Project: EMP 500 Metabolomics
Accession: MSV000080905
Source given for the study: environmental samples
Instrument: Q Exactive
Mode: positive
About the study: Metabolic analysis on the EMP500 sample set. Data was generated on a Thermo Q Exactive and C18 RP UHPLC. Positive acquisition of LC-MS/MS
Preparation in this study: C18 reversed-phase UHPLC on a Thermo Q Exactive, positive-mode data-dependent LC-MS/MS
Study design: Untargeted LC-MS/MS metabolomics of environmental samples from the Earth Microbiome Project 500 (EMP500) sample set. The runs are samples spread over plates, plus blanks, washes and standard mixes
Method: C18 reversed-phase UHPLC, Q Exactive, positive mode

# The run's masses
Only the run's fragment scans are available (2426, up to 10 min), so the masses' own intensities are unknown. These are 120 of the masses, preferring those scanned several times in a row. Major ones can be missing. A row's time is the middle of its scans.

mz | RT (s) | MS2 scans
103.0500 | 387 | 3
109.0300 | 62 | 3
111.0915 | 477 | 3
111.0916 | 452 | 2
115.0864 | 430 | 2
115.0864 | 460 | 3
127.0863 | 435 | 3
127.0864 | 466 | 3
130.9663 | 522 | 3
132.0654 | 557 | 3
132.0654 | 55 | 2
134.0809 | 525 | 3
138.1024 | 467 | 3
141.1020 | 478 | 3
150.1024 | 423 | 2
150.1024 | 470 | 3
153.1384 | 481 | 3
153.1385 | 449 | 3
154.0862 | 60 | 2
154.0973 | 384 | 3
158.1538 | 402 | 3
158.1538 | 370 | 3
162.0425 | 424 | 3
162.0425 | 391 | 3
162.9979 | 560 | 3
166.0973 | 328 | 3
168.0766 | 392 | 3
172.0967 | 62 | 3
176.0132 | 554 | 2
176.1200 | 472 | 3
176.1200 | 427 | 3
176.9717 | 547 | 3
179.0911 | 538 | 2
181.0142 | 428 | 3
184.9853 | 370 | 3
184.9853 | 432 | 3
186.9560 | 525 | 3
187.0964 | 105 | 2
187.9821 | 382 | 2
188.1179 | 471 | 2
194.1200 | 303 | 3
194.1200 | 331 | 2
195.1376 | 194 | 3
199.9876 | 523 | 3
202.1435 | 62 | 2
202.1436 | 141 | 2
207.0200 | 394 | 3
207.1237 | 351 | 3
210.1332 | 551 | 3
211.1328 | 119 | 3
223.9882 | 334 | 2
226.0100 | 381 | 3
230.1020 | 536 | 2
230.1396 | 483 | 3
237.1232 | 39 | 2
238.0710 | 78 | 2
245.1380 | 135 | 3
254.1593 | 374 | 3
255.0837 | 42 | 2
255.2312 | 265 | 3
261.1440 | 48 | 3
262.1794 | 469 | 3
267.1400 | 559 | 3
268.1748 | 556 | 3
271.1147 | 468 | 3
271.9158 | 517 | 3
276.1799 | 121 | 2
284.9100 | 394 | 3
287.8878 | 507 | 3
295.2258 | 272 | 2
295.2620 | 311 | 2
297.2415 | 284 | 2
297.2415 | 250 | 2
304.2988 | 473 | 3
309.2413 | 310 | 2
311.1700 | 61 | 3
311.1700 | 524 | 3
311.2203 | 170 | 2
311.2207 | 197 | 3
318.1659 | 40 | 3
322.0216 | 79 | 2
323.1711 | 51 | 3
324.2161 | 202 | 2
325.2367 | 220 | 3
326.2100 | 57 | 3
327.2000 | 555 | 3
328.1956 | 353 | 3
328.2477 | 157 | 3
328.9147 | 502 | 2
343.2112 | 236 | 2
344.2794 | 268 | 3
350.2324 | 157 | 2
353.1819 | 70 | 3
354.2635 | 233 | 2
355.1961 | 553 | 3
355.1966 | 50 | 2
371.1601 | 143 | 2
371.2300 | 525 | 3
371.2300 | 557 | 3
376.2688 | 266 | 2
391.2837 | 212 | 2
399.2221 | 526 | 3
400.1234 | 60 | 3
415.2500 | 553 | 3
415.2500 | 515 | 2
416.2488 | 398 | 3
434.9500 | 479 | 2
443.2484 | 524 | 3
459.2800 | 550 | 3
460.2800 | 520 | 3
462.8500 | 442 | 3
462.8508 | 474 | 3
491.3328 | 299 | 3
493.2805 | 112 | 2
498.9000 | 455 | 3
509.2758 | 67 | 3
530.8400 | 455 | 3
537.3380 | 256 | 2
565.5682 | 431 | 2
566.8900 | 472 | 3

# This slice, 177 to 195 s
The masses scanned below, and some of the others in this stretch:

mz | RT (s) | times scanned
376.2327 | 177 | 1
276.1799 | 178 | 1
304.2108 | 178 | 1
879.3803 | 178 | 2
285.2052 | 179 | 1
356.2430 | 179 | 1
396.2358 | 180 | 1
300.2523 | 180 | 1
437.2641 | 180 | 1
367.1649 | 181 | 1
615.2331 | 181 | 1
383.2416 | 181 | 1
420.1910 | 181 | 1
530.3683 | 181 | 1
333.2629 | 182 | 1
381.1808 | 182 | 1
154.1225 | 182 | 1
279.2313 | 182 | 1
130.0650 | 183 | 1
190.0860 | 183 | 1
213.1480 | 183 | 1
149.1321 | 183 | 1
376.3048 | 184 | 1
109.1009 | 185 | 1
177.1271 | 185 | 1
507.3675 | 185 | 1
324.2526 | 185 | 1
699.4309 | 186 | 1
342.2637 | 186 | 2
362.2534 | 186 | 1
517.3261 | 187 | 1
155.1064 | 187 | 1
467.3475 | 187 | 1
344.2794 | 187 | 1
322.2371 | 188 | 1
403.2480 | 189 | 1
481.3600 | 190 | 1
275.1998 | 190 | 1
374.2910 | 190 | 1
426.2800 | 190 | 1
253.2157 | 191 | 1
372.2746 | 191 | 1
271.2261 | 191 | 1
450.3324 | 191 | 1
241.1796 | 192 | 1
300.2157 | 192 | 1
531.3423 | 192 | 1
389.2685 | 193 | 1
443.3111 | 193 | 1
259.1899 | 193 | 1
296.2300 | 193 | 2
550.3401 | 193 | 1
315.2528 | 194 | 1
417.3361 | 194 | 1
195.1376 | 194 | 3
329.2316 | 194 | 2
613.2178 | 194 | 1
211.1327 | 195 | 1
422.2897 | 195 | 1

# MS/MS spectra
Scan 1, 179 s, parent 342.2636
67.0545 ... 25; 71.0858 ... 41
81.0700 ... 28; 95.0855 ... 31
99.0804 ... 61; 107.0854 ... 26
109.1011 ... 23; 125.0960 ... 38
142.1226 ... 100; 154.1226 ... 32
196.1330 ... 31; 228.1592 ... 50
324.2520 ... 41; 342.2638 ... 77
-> Tentative composition C19H36NO4+. Estimated probability 0.89.
Assigned peaks: 67.0545 = C5H7+; 71.0858 = C5H11+; 81.0700 = C6H9+; 95.0855 = C7H11+; 99.0804 = C6H11O+; 107.0854 = C8H11+; 109.1011 = C8H13+; 125.0960 = C8H13O+; 142.1226 = C8H16NO+; 154.1226 = C9H16NO+; 196.1330 = C11H18NO2+; 228.1592 = C12H22NO3+; 324.2520 = C19H34NO3+ (H2O lost); 342.2638 = C19H36NO4+ precursor

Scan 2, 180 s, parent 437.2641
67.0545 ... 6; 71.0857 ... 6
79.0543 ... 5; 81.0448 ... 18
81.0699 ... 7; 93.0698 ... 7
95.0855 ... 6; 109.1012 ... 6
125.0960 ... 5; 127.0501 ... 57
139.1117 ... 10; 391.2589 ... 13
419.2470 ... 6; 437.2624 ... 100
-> Tentative composition C23H37N2O6+. Estimated probability 0.80.
Assigned peaks: 67.0545 = C5H7+; 71.0857 = C5H11+; 79.0543 = C6H7+; 81.0448 = C4H5N2+; 81.0699 = C6H9+; 93.0698 = C7H9+; 95.0855 = C7H11+; 109.1012 = C8H13+; 125.0960 = C8H13O+; 127.0501 = C5H7N2O2+; 139.1117 = C9H15O+; 391.2589 = C22H35N2O4+ (CH2O2 lost); 437.2624 = C23H37N2O6+ precursor

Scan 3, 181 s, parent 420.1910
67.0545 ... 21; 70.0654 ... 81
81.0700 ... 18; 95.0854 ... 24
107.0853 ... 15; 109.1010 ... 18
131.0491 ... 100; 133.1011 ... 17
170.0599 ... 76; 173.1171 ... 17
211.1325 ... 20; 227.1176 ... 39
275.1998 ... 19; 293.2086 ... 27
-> By mass alone: 133.1011 C10H13+, 109.1010 C8H13+, 107.0853 C8H11+, 95.0854 C7H11+, 81.0700 C6H9+, 70.0654 C4H8N+, 67.0545 C5H7+.

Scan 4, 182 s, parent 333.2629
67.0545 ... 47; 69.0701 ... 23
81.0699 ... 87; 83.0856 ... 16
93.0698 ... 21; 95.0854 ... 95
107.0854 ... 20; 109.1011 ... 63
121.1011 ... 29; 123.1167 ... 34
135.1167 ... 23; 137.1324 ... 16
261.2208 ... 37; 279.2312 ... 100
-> C18H37O5+; most likely C18H36O5 as [M+H]+. No structure assigned. Estimated probability 0.97.
Assigned peaks: 67.0545 = C5H7+; 69.0701 = C5H9+; 81.0699 = C6H9+; 83.0856 = C6H11+; 93.0698 = C7H9+; 95.0854 = C7H11+; 107.0854 = C8H11+; 109.1011 = C8H13+; 121.1011 = C9H13+; 123.1167 = C9H15+; 135.1167 = C10H15+; 137.1324 = C10H17+; 261.2208 = C18H29O+; 279.2312 = C18H31O2+ (3 H2O lost)
Structure candidates for C18H36O5 [M+H]+, most likely first: 5% CCCCCC(O)C(O)CC(O)CCCCCCCCC(=O)O (in silico); 4% 9,10,13-trihydroxystearic acid, CCCCCC(O)CCC(O)C(O)CCCCCCCC(=O)O; 3% 9,12,13-trihydroxyoctadecanoic acid, CCCCCC(O)C(O)CCC(O)CCCCCCCC(=O)O (in silico); 88% other

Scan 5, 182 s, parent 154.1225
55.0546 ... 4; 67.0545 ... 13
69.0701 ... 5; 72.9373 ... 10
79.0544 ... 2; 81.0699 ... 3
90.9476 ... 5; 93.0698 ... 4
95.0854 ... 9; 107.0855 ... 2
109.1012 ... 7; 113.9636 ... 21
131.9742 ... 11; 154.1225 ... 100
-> Tentative composition C9H16NO+.

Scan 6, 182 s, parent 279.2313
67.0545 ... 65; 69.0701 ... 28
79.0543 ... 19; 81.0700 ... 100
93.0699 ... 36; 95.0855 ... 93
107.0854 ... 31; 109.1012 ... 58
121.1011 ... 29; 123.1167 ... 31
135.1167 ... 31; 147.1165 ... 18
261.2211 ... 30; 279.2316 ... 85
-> Composition C18H31O2+; not identified further. Estimated probability 1.00.
Assigned peaks: 67.0545 = C5H7+; 69.0701 = C5H9+; 79.0543 = C6H7+; 81.0700 = C6H9+; 93.0699 = C7H9+; 95.0855 = C7H11+; 107.0854 = C8H11+; 109.1012 = C8H13+; 121.1011 = C9H13+; 123.1167 = C9H15+; 135.1167 = C10H15+; 147.1165 = C11H15+; 261.2211 = C18H29O+ (H2O lost); 279.2316 = C18H31O2+ precursor

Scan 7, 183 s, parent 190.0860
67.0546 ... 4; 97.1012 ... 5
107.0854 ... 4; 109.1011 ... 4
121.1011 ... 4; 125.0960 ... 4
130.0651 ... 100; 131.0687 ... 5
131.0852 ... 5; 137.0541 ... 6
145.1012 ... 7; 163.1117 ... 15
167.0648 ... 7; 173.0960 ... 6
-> C11H12NO2+; most likely C11H11NO2 as [M+H]+. No structure assigned. Estimated probability 0.90.
Assigned peaks: 67.0546 = C5H7+; 130.0651 = C9H8N+ (C2H4O2 lost); 131.0852 = C10H11+ (CHNO2 lost)
Structure candidates for C11H11NO2 [M+H]+, most likely first: 10% Indole-3-propionic acid, O=C(O)CCc1c[nH]c2ccccc12; 90% other

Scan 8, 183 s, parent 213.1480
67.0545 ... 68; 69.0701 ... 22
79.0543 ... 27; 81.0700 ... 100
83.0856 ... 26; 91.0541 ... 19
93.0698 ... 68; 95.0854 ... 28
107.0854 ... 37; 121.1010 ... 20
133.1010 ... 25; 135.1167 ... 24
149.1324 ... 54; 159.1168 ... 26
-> Composition C12H21O3+; not identified further. Estimated probability 1.00.
Assigned peaks: 67.0545 = C5H7+; 69.0701 = C5H9+; 79.0543 = C6H7+; 81.0700 = C6H9+; 83.0856 = C6H11+; 91.0541 = C7H7+; 93.0698 = C7H9+; 95.0854 = C7H11+; 107.0854 = C8H11+; 121.1010 = C9H13+ (C3H8O3 lost); 133.1010 = C10H13+; 135.1167 = C10H15+ (C2H6O3 lost); 149.1324 = C11H17+ (CH2O2 + H2O lost); 159.1168 = C12H15+ (3 H2O lost)

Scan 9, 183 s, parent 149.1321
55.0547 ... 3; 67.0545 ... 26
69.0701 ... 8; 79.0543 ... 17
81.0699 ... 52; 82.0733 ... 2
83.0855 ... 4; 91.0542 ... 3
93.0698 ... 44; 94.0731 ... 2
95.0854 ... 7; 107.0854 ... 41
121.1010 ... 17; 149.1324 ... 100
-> Composition C11H17+; not identified further. Estimated probability 1.00.
Assigned peaks: 55.0547 = C4H7+ (C7H10 lost); 67.0545 = C5H7+ (C6H10 lost); 69.0701 = C5H9+ (C6H8 lost); 79.0543 = C6H7+ (C5H10 lost); 81.0699 = C6H9+ (C5H8 lost); 83.0855 = C6H11+ (C5H6 lost); 91.0542 = C7H7+ (C4H10 lost); 93.0698 = C7H9+ (C4H8 lost); 95.0854 = C7H11+ (C4H6 lost); 107.0854 = C8H11+ (C3H6 lost); 121.1010 = C9H13+ (C2H4 lost); 149.1324 = C11H17+ precursor

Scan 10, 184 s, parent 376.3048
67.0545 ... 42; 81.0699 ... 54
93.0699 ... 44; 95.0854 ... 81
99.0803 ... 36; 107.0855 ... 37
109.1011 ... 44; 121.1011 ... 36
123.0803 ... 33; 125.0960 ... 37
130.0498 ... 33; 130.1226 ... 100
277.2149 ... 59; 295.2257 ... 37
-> Composition C20H42NO5+; not identified further. This ion alone may not settle the call. Estimated probability 0.95.
Assigned peaks: 67.0545 = C5H7+; 81.0699 = C6H9+; 93.0699 = C7H9+; 95.0854 = C7H11+; 99.0803 = C6H11O+; 107.0855 = C8H11+; 109.1011 = C8H13+; 121.1011 = C9H13+; 123.0803 = C8H11O+; 125.0960 = C8H13O+; 130.0498 = C5H8NO3+; 130.1226 = C7H16NO+; 277.2149 = C18H29O2+; 295.2257 = C18H31O3+

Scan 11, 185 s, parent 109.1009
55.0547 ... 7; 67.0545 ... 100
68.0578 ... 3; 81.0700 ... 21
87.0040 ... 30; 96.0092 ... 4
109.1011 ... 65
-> Composition C8H13+; not identified further. Estimated probability 1.00.
Assigned peaks: 55.0547 = C4H7+ (C4H6 lost); 67.0545 = C5H7+ (C3H6 lost); 81.0700 = C6H9+ (C2H4 lost); 109.1011 = C8H13+ precursor

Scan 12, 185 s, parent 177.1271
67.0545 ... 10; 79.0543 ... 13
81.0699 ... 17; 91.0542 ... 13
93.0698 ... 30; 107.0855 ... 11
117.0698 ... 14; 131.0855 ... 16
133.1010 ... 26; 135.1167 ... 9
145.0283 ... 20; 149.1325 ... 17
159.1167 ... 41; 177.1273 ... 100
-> Composition C12H17O+; not identified further. Estimated probability 1.00.
Assigned peaks: 67.0545 = C5H7+; 79.0543 = C6H7+ (C6H10O lost); 81.0699 = C6H9+ (C6H8O lost); 91.0542 = C7H7+ (C5H10O lost); 93.0698 = C7H9+ (C5H8O lost); 107.0855 = C8H11+ (C4H6O lost); 117.0698 = C9H9+ (C3H8O lost); 131.0855 = C10H11+ (C2H6O lost); 133.1010 = C10H13+ (C2H4O lost); 135.1167 = C10H15+ (C2H2O lost); 149.1325 = C11H17+ (CO lost); 159.1167 = C12H15+ (H2O lost); 177.1273 = C12H17O+ precursor

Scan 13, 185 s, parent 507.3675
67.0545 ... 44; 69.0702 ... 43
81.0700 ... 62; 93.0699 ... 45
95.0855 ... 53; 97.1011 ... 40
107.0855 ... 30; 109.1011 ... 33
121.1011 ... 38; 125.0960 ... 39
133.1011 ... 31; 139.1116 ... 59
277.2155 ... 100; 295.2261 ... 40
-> By mass alone: 133.1011 C10H13+, 121.1011 C9H13+, 109.1011 C8H13+, 107.0855 C8H11+, 97.1011 C7H13+, 95.0855 C7H11+, 93.0699 C7H9+, 81.0700 C6H9+, 69.0702 C5H9+, 67.0545 C5H7+.

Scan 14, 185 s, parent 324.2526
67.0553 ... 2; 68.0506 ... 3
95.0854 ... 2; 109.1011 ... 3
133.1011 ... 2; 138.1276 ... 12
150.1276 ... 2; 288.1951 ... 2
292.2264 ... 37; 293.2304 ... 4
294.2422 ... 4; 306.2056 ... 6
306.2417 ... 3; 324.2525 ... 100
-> Composition C19H34NO3+; not identified further. Estimated probability 1.00.
Assigned peaks: 95.0854 = C7H11+; 109.1011 = C8H13+; 133.1011 = C10H13+; 138.1276 = C9H16N+; 150.1276 = C10H16N+; 292.2264 = C18H30NO2+ (CH4O lost); 294.2422 = C18H32NO2+ (CH2O lost); 306.2417 = C19H32NO2+ (H2O lost); 324.2525 = C19H34NO3+ precursor

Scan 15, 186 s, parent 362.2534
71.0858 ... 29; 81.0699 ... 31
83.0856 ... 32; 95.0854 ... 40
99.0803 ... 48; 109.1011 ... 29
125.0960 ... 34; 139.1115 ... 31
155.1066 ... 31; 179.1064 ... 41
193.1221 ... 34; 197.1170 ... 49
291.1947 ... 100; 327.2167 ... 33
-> C18H36NO6+; most likely C18H32O6 as [M+NH4]+. No structure assigned. Estimated probability 0.99.
Assigned peaks: 71.0858 = C5H11+; 81.0699 = C6H9+; 83.0856 = C6H11+; 95.0854 = C7H11+; 99.0803 = C6H11O+; 109.1011 = C8H13+; 125.0960 = C8H13O+; 139.1115 = C9H15O+; 155.1066 = C9H15O2+; 179.1064 = C11H15O2+; 193.1221 = C12H17O2+; 197.1170 = C11H17O3+; 291.1947 = C18H27O3+; 327.2167 = C18H31O5+ (H2O + NH3 lost)

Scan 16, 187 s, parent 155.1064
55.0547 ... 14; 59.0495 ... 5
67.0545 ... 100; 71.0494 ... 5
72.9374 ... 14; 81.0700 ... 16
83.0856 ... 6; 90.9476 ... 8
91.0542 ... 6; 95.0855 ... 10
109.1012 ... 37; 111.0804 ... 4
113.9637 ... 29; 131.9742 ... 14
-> Composition C9H15O2+; not identified further. Estimated probability 1.00.
Assigned peaks: 55.0547 = C4H7+; 59.0495 = C3H7O+ (C6H8O lost); 67.0545 = C5H7+ (C4H8O2 lost); 71.0494 = C4H7O+ (C5H8O lost); 81.0700 = C6H9+ (C3H6O2 lost); 83.0856 = C6H11+ (C3H4O2 lost); 91.0542 = C7H7+; 95.0855 = C7H11+ (C2H4O2 lost); 109.1012 = C8H13+ (CH2O2 lost)

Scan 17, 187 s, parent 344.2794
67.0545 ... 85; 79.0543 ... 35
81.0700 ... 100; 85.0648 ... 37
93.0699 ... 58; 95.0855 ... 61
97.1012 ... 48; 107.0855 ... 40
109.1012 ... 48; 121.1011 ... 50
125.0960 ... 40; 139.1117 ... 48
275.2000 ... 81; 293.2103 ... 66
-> Tentative composition C19H38NO4+. Estimated probability 0.80.
Assigned peaks: 67.0545 = C5H7+; 79.0543 = C6H7+; 81.0700 = C6H9+; 85.0648 = C5H9O+; 93.0699 = C7H9+; 95.0855 = C7H11+; 97.1012 = C7H13+; 107.0855 = C8H11+; 109.1012 = C8H13+; 121.1011 = C9H13+; 125.0960 = C8H13O+; 139.1117 = C9H15O+

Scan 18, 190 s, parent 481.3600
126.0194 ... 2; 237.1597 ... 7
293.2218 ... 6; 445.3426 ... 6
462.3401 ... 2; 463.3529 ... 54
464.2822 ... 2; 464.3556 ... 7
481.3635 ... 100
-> Tentative composition C27H49N2O5+. Estimated probability 0.59.
Assigned peaks: 237.1597 = C13H21N2O2+; 293.2218 = C17H29N2O2+; 445.3426 = C27H45N2O3+ (2 H2O lost); 463.3529 = C27H47N2O4+ (H2O lost); 481.3635 = C27H49N2O5+ precursor

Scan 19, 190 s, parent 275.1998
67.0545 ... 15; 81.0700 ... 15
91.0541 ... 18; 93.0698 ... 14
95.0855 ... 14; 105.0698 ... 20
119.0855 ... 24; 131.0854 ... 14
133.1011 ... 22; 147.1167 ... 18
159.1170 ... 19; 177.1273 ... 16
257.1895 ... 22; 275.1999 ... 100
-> Composition C18H27O2+; not identified further. May be an in-source fragment. Estimated probability 1.00.
Assigned peaks: 67.0545 = C5H7+; 81.0700 = C6H9+; 91.0541 = C7H7+; 93.0698 = C7H9+; 95.0855 = C7H11+; 105.0698 = C8H9+; 119.0855 = C9H11+; 131.0854 = C10H11+; 133.1011 = C10H13+; 147.1167 = C11H15+; 159.1170 = C12H15+; 177.1273 = C12H17O+ (C6H10O lost); 257.1895 = C18H25O+ (H2O lost); 275.1999 = C18H27O2+ precursor

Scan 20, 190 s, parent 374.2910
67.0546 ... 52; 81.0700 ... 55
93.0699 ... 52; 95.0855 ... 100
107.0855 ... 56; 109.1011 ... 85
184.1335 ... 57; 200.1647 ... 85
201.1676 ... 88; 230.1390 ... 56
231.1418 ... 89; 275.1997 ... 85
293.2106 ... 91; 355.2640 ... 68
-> Tentative composition C20H40NO5+. A better scan would help confirm this. Estimated probability 0.82.
Assigned peaks: 67.0546 = C5H7+; 81.0700 = C6H9+; 93.0699 = C7H9+; 95.0855 = C7H11+; 107.0855 = C8H11+; 109.1011 = C8H13+; 184.1335 = C10H18NO2+; 200.1647 = C11H22NO2+; 230.1390 = C11H20NO4+; 275.1997 = C18H27O2+; 293.2106 = C18H29O3+

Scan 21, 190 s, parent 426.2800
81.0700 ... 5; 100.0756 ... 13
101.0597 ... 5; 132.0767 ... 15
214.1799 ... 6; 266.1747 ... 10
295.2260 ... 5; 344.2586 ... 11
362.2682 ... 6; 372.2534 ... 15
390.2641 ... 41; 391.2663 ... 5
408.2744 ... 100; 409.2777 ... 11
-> By mass alone: 81.0700 C6H9+.

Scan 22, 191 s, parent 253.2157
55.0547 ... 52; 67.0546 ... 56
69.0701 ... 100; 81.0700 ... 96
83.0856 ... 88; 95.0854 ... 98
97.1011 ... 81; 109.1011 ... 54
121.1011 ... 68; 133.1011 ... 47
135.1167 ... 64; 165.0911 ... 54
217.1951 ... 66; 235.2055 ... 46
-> Mass differences fit H2O to 235.2055, 2 H2O to 217.1951. By mass alone: 135.1167 C10H15+, 121.1011 C9H13+, 109.1011 C8H13+, 97.1011 C7H13+, 95.0854 C7H11+, 83.0856 C6H11+, 81.0700 C6H9+, 69.0701 C5H9+, 67.0546 C5H7+, 55.0547 C4H7+.

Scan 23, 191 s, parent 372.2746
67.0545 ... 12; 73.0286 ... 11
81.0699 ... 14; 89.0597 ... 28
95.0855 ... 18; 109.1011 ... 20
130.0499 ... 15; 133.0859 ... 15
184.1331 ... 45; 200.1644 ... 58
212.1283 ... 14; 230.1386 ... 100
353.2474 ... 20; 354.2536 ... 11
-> Composition C20H38NO5+; not identified further. Estimated probability 1.00.
Assigned peaks: 67.0545 = C5H7+; 73.0286 = C3H5O2+; 81.0699 = C6H9+; 95.0855 = C7H11+; 109.1011 = C8H13+; 184.1331 = C10H18NO2+; 200.1644 = C11H22NO2+; 212.1283 = C11H18NO3+; 230.1386 = C11H20NO4+

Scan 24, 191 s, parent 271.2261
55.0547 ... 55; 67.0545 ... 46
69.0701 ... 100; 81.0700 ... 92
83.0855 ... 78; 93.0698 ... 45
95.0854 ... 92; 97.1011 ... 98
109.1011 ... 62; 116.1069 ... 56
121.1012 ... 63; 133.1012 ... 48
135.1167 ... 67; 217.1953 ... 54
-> Composition C16H31O3+; not identified further. Estimated probability 1.00.
Assigned peaks: 55.0547 = C4H7+; 67.0545 = C5H7+; 69.0701 = C5H9+; 81.0700 = C6H9+; 83.0855 = C6H11+; 93.0698 = C7H9+; 95.0854 = C7H11+; 97.1011 = C7H13+; 109.1011 = C8H13+; 121.1012 = C9H13+; 133.1012 = C10H13+; 135.1167 = C10H15+; 217.1953 = C16H25+ (3 H2O lost)

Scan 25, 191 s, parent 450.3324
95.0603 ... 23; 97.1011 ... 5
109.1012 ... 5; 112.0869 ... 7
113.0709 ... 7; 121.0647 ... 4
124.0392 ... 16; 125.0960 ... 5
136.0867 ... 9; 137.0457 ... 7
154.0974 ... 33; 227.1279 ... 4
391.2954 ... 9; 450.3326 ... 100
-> Tentative composition C25H44N3O4+. Estimated probability 0.59.
Assigned peaks: 95.0603 = C5H7N2+; 97.1011 = C7H13+; 109.1012 = C8H13+; 112.0869 = C5H10N3+; 113.0709 = C5H9N2O+; 121.0647 = C8H9O+; 124.0392 = C6H6NO2+; 125.0960 = C8H13O+; 136.0867 = C7H10N3+; 154.0974 = C7H12N3O+; 227.1279 = C12H19O4+; 391.2954 = C23H39N2O3+ (C2H5NO lost); 450.3326 = C25H44N3O4+ precursor

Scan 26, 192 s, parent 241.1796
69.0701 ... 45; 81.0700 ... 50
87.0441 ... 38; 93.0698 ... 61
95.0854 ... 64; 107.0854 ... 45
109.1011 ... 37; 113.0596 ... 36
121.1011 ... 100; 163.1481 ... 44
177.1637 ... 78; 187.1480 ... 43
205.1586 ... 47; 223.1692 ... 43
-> Composition C14H25O3+; not identified further. Estimated probability 0.99.
Assigned peaks: 69.0701 = C5H9+; 81.0700 = C6H9+; 87.0441 = C4H7O2+; 93.0698 = C7H9+; 95.0854 = C7H11+; 107.0854 = C8H11+; 109.1011 = C8H13+; 113.0596 = C6H9O2+; 121.1011 = C9H13+; 163.1481 = C12H19+ (C2H6O3 lost); 177.1637 = C13H21+ (CH2O2 + H2O lost); 187.1480 = C14H19+ (3 H2O lost); 205.1586 = C14H21O+ (2 H2O lost); 223.1692 = C14H23O2+ (H2O lost)

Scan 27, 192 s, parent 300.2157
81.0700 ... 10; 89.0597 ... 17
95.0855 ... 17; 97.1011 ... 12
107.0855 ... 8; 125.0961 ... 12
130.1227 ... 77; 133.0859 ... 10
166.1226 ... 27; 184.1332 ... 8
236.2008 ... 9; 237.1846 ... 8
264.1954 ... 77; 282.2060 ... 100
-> Composition C16H30NO4+; not identified further. Estimated probability 0.96.
Assigned peaks: 81.0700 = C6H9+; 95.0855 = C7H11+; 97.1011 = C7H13+; 107.0855 = C8H11+; 125.0961 = C8H13O+; 130.1227 = C7H16NO+; 166.1226 = C10H16NO+; 184.1332 = C10H18NO2+; 236.2008 = C15H26NO+ (CH2O2 + H2O lost); 237.1846 = C15H25O2+ (CH5NO2 lost); 264.1954 = C16H26NO2+ (2 H2O lost); 282.2060 = C16H28NO3+ (H2O lost)

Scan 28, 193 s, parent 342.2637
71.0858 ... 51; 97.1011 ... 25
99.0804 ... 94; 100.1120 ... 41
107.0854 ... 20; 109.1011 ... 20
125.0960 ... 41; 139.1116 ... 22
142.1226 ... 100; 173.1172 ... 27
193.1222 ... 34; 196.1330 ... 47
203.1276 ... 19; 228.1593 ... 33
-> Tentative composition C19H36NO4+. Estimated probability 0.89.
Assigned peaks: 71.0858 = C5H11+; 97.1011 = C7H13+; 99.0804 = C6H11O+; 100.1120 = C6H14N+; 107.0854 = C8H11+; 109.1011 = C8H13+; 125.0960 = C8H13O+; 139.1116 = C9H15O+; 142.1226 = C8H16NO+; 173.1172 = C9H17O3+; 196.1330 = C11H18NO2+; 203.1276 = C10H19O4+; 228.1593 = C12H22NO3+

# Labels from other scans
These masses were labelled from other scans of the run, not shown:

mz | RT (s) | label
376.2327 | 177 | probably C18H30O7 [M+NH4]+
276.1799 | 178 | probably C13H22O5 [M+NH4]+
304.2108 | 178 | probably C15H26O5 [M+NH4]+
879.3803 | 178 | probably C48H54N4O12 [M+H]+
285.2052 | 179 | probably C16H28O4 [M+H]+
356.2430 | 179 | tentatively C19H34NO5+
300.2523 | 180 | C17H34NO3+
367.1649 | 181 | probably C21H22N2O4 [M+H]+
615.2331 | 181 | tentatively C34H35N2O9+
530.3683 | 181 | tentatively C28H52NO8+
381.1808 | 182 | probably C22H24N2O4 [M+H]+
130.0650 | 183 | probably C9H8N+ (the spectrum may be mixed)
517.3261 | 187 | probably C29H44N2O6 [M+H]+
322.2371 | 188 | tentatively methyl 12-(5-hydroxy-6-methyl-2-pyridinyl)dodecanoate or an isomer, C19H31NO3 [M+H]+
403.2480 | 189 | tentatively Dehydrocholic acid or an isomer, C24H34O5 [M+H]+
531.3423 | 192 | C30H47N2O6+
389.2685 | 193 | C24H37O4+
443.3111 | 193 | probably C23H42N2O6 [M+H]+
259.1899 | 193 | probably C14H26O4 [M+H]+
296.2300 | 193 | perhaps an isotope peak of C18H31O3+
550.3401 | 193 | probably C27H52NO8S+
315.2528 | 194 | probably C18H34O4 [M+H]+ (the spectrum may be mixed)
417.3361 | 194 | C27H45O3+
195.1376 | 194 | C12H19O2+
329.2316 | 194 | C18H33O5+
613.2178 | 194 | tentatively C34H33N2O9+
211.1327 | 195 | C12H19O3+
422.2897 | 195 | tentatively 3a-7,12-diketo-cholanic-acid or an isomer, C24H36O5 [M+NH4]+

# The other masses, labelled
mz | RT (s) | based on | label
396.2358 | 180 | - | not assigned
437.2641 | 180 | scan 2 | tentatively C23H37N2O6+
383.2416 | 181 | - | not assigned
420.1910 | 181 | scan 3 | not assigned
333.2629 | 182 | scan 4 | probably C18H36O5 [M+H]+
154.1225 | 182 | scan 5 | tentatively C9H16NO+
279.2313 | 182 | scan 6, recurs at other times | C18H31O2+ (perhaps background, or a peak's tail)
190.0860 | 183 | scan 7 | probably C11H11NO2 [M+H]+
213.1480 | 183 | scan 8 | C12H21O3+
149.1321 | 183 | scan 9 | C11H17+
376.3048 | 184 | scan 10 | probably C20H42NO5+
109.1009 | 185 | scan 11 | C8H13+
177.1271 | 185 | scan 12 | C12H17O+
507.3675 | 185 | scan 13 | not assigned
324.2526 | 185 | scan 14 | C19H34NO3+
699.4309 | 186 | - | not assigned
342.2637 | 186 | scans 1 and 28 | tentatively C19H36NO4+
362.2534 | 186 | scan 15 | probably C18H32O6 [M+NH4]+
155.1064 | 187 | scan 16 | C9H15O2+
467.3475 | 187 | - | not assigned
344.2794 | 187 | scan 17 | tentatively C19H38NO4+
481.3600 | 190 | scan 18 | tentatively C27H49N2O5+
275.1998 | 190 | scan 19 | C18H27O2+
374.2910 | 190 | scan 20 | tentatively C20H40NO5+
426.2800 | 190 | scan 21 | not assigned
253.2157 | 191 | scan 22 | not assigned
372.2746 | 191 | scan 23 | C20H38NO5+
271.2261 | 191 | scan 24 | C16H31O3+
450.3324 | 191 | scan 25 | tentatively C25H44N3O4+
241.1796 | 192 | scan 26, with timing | probably [M+H-H2O]+ of the molecule that gives 259.1899 (C14H26O4)
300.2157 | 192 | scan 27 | C16H30NO4+

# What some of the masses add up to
- At 193 s, 2 masses probably come from one molecule, C14H26O4: 259.1899 [M+H]+ and 241.1796 [M+H-H2O]+.